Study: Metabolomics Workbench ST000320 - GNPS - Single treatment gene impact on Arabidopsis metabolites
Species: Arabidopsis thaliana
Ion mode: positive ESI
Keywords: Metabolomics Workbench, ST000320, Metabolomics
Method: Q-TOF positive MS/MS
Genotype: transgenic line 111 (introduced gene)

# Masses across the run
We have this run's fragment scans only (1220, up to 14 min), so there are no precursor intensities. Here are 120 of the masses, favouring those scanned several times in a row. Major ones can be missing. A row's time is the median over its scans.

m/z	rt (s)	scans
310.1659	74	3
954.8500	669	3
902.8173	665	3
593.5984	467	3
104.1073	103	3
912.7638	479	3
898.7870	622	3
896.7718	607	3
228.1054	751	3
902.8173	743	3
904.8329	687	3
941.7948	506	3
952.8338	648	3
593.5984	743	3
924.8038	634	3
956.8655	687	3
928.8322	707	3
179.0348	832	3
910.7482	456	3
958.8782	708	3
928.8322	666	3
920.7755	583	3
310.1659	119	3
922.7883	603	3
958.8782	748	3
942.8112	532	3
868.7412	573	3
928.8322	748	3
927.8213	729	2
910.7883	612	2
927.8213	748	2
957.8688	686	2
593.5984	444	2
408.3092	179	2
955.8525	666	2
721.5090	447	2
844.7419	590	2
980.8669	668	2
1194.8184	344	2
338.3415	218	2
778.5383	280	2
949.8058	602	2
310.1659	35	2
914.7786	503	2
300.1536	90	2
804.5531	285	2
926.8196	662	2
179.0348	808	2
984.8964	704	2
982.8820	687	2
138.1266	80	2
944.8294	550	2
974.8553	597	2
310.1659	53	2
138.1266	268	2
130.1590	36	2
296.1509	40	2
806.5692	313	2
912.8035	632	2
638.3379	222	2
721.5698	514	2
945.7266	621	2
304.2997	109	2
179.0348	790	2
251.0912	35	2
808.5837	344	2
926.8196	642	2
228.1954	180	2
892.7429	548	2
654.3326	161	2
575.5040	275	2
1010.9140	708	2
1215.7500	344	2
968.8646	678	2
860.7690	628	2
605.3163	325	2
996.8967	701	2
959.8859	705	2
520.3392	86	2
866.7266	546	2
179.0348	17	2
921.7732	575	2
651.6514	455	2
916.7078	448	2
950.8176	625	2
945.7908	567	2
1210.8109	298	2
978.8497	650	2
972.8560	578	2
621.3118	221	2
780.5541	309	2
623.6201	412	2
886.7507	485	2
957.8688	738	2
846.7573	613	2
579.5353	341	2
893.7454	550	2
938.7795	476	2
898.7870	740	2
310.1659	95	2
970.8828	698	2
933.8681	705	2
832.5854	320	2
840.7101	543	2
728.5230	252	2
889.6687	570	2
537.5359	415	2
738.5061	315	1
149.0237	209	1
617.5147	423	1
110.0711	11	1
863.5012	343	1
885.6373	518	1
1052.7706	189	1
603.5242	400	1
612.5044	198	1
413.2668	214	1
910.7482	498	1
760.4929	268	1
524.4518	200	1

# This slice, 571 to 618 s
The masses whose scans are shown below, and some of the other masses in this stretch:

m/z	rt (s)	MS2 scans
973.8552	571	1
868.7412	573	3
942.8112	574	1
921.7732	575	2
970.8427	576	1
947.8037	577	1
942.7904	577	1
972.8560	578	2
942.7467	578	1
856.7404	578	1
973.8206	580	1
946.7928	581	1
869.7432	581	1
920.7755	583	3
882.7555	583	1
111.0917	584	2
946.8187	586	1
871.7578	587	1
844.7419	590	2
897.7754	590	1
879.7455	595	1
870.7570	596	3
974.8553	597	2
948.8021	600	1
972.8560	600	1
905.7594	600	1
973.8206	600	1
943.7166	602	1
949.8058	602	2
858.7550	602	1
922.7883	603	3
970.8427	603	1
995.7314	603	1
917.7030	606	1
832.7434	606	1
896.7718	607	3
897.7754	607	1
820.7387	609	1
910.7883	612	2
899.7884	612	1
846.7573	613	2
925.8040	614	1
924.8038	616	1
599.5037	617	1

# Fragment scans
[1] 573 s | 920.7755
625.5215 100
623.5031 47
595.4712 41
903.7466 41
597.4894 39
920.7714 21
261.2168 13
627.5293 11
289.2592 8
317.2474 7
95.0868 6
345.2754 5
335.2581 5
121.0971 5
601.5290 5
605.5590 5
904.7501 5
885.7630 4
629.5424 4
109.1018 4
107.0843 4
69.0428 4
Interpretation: [M+NH4]+ of TG 56:8, C59H98O6 (rule-based lipid annotation). Only the total of carbons and double bonds is known.
Peak formulas, by exact mass: 109.1018 C8H13+; 317.2474 C21H33O2+; 335.2581 C21H35O3+; 595.4712 C39H63O4+; 597.4894 C39H65O4+; 623.5031 C41H67O4+; 625.5215 C41H69O4+; 903.7466 C59H99O6+; 920.7714 C59H102NO6+ precursor

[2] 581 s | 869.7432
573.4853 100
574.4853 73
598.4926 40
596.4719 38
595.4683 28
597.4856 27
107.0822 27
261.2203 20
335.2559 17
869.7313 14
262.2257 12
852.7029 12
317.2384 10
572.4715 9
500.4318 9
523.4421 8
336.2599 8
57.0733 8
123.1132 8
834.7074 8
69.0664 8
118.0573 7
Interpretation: Ion formula C55H98NO6+; adduct and structure open. The selected precursor is its M+1 isotope peak. Estimated probability 0.96.

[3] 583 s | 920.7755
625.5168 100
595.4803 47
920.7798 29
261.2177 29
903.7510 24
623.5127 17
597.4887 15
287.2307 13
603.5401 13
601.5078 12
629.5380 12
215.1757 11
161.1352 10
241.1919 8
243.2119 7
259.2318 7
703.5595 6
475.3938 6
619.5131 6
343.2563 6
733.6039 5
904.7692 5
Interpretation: Ion formula C59H102NO6+; adduct and structure open. Estimated probability 0.95. Class: Glycerolipids.
Peak formulas, by exact mass: 243.2119 C18H27+; 475.3938 C34H51O+; 595.4803 C35H65NO6+•; 597.4887 C39H65O4+; 601.5078 C38H67NO4+•; 603.5401 C42H69NO+•; 619.5131 C42H67O3+; 623.5127 C37H69NO6+•; 625.5168 C41H69O4+; 629.5380 C40H71NO4+•; 920.7798 C59H102NO6+ precursor

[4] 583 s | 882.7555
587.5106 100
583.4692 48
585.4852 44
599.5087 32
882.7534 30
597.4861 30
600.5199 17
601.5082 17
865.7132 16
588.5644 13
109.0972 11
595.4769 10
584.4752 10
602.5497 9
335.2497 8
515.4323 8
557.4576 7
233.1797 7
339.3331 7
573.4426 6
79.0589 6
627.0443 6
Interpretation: Ion formula C56H100NO6+; adduct and structure open. Estimated probability 0.98.
Peak formulas, by exact mass: 515.4323 C30H59O6+; 557.4576 C36H61O4+; 583.4692 C38H63O4+; 585.4852 C38H65O4+; 588.5644 C43H72+•; 597.4861 C39H65O4+; 600.5199 C35H70NO6+; 601.5082 C38H67NO4+•; 602.5497 C39H72NO3+; 882.7534 C56H100NO6+ precursor

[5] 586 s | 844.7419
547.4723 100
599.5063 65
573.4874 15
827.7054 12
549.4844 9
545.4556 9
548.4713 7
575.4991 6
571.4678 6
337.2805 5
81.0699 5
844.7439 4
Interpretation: Lipid: TG 50:4 (C53H94O6, [M+NH4]+). Only the total of carbons and double bonds is known.
Peak formulas, by exact mass: 81.0699 C6H9+; 545.4556 C35H61O4+; 547.4723 C35H63O4+; 548.4713 C34H62NO4+; 573.4874 C37H65O4+; 599.5063 C39H67O4+; 844.7439 C53H98NO6+ precursor

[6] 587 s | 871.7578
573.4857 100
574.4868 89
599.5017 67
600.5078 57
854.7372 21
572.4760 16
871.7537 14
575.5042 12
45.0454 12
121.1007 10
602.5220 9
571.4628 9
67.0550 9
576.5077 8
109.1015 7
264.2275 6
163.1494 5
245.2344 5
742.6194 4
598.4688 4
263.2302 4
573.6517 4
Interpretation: Ion formula probably C55H100NO6+. Estimated probability 0.87. Class: Glycerolipids. The selected precursor is its M+1 isotope peak.

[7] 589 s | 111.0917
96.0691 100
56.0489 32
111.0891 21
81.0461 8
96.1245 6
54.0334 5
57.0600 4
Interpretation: Ion formula C6H11N2+; adduct and structure open. Estimated probability 1.00. Class: Azoles.
Peak formulas, by exact mass: 54.0334 C3H4N+; 56.0489 C3H6N+

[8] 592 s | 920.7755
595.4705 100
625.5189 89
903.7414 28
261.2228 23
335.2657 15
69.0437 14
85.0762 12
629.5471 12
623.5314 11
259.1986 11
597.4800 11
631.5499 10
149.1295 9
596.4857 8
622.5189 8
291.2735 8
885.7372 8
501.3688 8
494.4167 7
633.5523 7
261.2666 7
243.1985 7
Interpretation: Lipid: TG 56:8 (C59H98O6, [M+NH4]+).
Peak formulas, by exact mass: 261.2228 C18H29O+; 595.4705 C39H63O4+; 596.4857 C35H66NO6+; 622.5189 C41H68NO3+; 623.5314 C41H69NO3+•; 625.5189 C41H69O4+; 631.5499 C44H71O2+; 885.7372 C59H97O5+; 903.7414 C59H99O6+

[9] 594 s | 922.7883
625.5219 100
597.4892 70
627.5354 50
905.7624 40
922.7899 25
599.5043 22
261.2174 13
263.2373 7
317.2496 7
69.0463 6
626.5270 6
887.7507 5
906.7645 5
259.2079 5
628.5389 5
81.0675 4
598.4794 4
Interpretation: triacylglycerol; TG 56:7; C59H100O6; [M+NH4]+.
Peak formulas, by exact mass: 263.2373 C18H31O+; 317.2496 C21H33O2+; 597.4892 C39H65O4+; 599.5043 C39H67O4+; 625.5219 C41H69O4+; 627.5354 C41H71O4+; 887.7507 C59H99O5+; 905.7624 C59H101O6+; 922.7899 C59H104NO6+ precursor

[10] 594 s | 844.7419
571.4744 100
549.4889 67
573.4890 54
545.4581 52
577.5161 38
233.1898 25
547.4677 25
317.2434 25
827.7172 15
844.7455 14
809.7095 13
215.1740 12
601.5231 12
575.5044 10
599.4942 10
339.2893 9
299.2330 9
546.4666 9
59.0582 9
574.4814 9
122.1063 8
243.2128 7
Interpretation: triacylglycerol; TG 50:4; C53H94O6; [M+NH4]+. Only the total of carbons and double bonds is known.
Peak formulas, by exact mass: 233.1898 C16H25O+; 339.2893 C21H39O3+; 545.4581 C35H61O4+; 549.4889 C35H65O4+; 571.4744 C37H63O4+; 573.4890 C37H65O4+; 574.4814 C36H64NO4+; 575.5044 C37H67O4+; 577.5161 C37H69O4+; 601.5231 C39H69O4+; 827.7172 C53H95O6+; 844.7455 C53H98NO6+ precursor

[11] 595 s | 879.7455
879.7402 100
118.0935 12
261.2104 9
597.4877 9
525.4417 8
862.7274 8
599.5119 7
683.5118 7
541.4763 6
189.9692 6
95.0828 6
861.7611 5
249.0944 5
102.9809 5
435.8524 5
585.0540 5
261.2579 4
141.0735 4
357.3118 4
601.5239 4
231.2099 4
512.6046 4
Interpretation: Ion formula probably C57H99O6+.

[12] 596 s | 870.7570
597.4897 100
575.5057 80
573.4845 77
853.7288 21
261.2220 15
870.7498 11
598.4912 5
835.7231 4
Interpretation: Level 3: TG 52:5 | C55H96O6 | [M+NH4]+.
Peak formulas, by exact mass: 261.2220 C18H29O+; 575.5057 C37H67O4+; 597.4897 C39H65O4+; 835.7231 C55H95O5+; 853.7288 C55H97O6+; 870.7498 C55H100NO6+ precursor

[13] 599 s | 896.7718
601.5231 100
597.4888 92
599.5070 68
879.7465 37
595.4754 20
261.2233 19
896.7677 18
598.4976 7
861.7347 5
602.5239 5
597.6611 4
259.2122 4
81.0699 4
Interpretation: Level 3: TG 54:6 | C57H98O6 | [M+NH4]+. Sum composition; the individual chains are not resolved.
Peak formulas, by exact mass: 81.0699 C6H9+; 261.2233 C18H29O+; 595.4754 C39H63O4+; 597.4888 C39H65O4+; 599.5070 C39H67O4+; 601.5231 C39H69O4+; 861.7347 C57H97O5+; 879.7465 C57H99O6+; 896.7677 C57H102NO6+ precursor

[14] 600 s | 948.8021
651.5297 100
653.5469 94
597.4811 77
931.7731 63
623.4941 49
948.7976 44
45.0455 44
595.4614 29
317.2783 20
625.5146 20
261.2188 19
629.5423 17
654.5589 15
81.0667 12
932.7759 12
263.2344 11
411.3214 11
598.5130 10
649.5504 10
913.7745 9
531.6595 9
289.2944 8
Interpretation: Level 4: C61H106NO6+.
Peak formulas, by exact mass: 595.4614 C38H61NO4+•; 598.5130 C43H66O+•; 623.4941 C40H65NO4+•; 629.5423 C40H71NO4+•; 654.5589 C43H74O4+•; 931.7731 C61H103O6+; 948.7976 C61H106NO6+ precursor

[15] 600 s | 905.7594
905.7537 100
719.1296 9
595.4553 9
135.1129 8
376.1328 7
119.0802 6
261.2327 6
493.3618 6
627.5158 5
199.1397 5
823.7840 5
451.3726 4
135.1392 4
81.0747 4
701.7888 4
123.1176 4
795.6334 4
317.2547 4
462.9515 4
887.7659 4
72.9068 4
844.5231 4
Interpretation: Comes out with scan 9, and the two masses fit one molecule, C59H100O6, as [M+NH4]+ there and [M+H]+ here. So this ion is probably C59H101O6+.

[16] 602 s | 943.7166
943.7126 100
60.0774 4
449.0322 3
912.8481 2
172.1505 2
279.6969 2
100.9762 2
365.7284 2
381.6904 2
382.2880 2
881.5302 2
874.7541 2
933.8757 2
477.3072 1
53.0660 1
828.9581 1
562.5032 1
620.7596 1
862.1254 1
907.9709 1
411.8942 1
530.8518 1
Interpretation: Appears at about the same time as scan 9, and the two masses fit one molecule, C59H100O6, as [M+NH4]+ there and [M+K]+ here. That would make the ion C59H100KO6+.

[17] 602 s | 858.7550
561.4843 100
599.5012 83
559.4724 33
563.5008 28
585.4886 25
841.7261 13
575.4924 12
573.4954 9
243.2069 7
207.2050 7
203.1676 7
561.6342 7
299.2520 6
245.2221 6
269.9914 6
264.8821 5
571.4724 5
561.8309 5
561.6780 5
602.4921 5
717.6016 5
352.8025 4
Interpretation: Lipid: TG 51:4 (C54H96O6, [M+NH4]+).
Peak formulas, by exact mass: 559.4724 C36H63O4+; 561.6342 C40H81+; 563.5008 C36H67O4+; 571.4724 C37H63O4+; 575.4924 C36H65NO4+•; 585.4886 C38H65O4+; 599.5012 C39H67O4+; 717.6016 C45H81O6+; 841.7261 C54H97O6+

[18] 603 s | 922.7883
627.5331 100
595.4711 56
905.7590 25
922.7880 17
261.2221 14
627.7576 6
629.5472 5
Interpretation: Lipid: TG 56:7 (C59H100O6, [M+NH4]+). Sum composition; the individual chains are not resolved.
Peak formulas, by exact mass: 261.2221 C18H29O+; 595.4711 C39H63O4+; 627.5331 C41H71O4+; 629.5472 C41H73O4+; 905.7590 C59H101O6+; 922.7880 C59H104NO6+ precursor

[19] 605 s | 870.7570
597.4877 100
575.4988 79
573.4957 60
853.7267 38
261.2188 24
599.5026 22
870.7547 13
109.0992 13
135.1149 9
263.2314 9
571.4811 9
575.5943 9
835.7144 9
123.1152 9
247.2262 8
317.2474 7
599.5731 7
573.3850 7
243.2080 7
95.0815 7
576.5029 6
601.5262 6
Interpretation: Ion formula C55H100NO6+; adduct and structure open. Estimated probability 0.98. Class: Glycerolipids.
Peak formulas, by exact mass: 247.2262 C14H31O3+; 317.2474 C21H33O2+; 597.4877 C39H65O4+; 599.5026 C39H67O4+; 599.5731 C41H75O2+; 835.7144 C55H95O5+; 853.7267 C55H97O6+; 870.7547 C55H100NO6+ precursor

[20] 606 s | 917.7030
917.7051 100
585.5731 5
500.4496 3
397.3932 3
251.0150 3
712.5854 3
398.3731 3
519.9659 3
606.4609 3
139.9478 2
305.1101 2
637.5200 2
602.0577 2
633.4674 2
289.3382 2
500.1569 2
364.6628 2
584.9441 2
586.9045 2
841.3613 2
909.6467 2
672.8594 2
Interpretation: Elutes with scan 13, and the two masses fit one molecule, C57H98O6, as [M+NH4]+ there and [M+K]+ here. That would make the ion C57H98KO6+.

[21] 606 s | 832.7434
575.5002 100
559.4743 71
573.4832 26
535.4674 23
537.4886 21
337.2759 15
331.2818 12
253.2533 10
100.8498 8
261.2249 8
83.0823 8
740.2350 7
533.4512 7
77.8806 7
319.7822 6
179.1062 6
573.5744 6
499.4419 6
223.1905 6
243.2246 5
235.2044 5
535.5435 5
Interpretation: [M+NH4]+ of TG 49:3, C52H94O6 (rule-based lipid annotation). Only the total of carbons and double bonds is known.
Peak formulas, by exact mass: 179.1062 C11H15O2+; 253.2533 C17H33O+; 337.2759 C21H37O3+; 535.5435 C36H71O2+; 537.4886 C34H65O4+; 559.4743 C36H63O4+

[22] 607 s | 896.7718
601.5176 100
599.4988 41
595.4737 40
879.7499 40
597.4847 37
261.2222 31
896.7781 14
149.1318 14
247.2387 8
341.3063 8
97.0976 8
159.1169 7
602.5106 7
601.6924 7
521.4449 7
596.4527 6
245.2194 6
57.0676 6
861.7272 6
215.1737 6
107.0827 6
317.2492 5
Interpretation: [M+NH4]+ of TG 54:6, C57H98O6 (rule-based lipid annotation). Only the total of carbons and double bonds is known.
Peak formulas, by exact mass: 149.1318 C11H17+; 159.1169 C12H15+; 261.2222 C18H29O+; 317.2492 C21H33O2+; 341.3063 C21H41O3+; 595.4737 C39H63O4+; 597.4847 C39H65O4+; 601.5176 C39H69O4+; 879.7499 C57H99O6+; 896.7781 C57H102NO6+ precursor

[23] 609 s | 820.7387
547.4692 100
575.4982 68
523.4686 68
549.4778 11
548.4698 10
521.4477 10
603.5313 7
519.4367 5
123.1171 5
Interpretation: Level 3: TG 48:2 | C51H94O6 | [M+NH4]+. Only the total of carbons and double bonds is known.
Peak formulas, by exact mass: 123.1171 C9H15+; 549.4778 C34H63NO4+•

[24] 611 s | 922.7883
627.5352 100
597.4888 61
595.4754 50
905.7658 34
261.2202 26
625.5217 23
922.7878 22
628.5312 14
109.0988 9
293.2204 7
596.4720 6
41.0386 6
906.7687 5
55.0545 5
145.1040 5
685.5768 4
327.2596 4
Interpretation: triacylglycerol; TG 56:7; C59H100O6; [M+NH4]+. Only the total of carbons and double bonds is known.
Peak formulas, by exact mass: 41.0386 C3H5+; 55.0545 C4H7+; 261.2202 C18H29O+; 595.4754 C39H63O4+; 596.4720 C38H62NO4+; 597.4888 C39H65O4+; 625.5217 C41H69O4+; 627.5352 C41H71O4+; 628.5312 C40H70NO4+; 685.5768 C44H77O5+; 905.7658 C59H101O6+; 922.7878 C59H104NO6+ precursor

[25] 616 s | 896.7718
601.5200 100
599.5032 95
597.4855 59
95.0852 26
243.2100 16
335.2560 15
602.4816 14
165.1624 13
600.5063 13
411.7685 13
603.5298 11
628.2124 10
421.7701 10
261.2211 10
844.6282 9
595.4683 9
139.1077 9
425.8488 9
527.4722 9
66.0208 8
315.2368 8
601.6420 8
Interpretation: [M+NH4]+ of TG 54:6, C57H98O6 (rule-based lipid annotation).
Peak formulas, by exact mass: 95.0852 C7H11+; 243.2100 C18H27+; 261.2211 C18H29O+; 597.4855 C39H65O4+; 599.5032 C39H67O4+; 601.5200 C39H69O4+; 602.4816 C37H64NO5+

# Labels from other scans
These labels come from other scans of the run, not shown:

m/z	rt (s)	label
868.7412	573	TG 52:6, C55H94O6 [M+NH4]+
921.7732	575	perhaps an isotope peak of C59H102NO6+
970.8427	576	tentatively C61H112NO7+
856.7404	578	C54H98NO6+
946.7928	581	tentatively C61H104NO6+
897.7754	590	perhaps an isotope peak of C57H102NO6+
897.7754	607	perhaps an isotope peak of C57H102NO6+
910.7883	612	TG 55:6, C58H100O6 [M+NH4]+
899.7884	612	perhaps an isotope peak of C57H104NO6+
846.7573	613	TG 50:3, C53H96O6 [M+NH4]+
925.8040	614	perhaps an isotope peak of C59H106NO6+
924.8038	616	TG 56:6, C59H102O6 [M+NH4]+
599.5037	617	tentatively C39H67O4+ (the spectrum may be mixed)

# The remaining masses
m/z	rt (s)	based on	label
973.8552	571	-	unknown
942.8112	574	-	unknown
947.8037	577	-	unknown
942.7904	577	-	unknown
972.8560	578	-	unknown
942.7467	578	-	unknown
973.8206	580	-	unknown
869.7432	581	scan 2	perhaps an isotope peak of C55H98NO6+
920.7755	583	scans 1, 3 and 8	TG 56:8, C59H98O6 [M+NH4]+
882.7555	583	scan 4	C56H100NO6+
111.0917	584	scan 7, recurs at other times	C6H11N2+ (perhaps background, or a peak's tail)
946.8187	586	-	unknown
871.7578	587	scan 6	perhaps an isotope peak of C55H100NO6+
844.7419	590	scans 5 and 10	TG 50:4, C53H94O6 [M+NH4]+
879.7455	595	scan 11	tentatively C57H99O6+
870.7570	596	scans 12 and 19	TG 52:5, C55H96O6 [M+NH4]+
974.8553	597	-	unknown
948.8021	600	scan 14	C61H106NO6+
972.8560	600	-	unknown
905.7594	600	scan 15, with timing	probably [M+H]+ of the molecule that gives 922.7883 (TG 56:7)
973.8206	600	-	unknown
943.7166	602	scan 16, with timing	probably [M+K]+ of the molecule that gives 922.7883 (TG 56:7)
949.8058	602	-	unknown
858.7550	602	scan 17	TG 51:4, C54H96O6 [M+NH4]+
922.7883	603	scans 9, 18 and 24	TG 56:7, C59H100O6 [M+NH4]+
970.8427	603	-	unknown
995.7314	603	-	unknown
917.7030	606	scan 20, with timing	probably [M+K]+ of the molecule that gives 896.7718 (TG 54:6)
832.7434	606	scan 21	TG 49:3, C52H94O6 [M+NH4]+
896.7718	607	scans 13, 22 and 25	TG 54:6, C57H98O6 [M+NH4]+
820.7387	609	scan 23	TG 48:2, C51H94O6 [M+NH4]+

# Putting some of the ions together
- At 603 s, 3 masses probably come from one molecule, TG 56:7 (C59H100O6): 922.7883 [M+NH4]+, 905.7594 [M+H]+ and 943.7166 [M+K]+.
- At 607 s, 2 masses probably come from one molecule, TG 54:6 (C57H98O6): 896.7718 [M+NH4]+ and 917.7030 [M+K]+.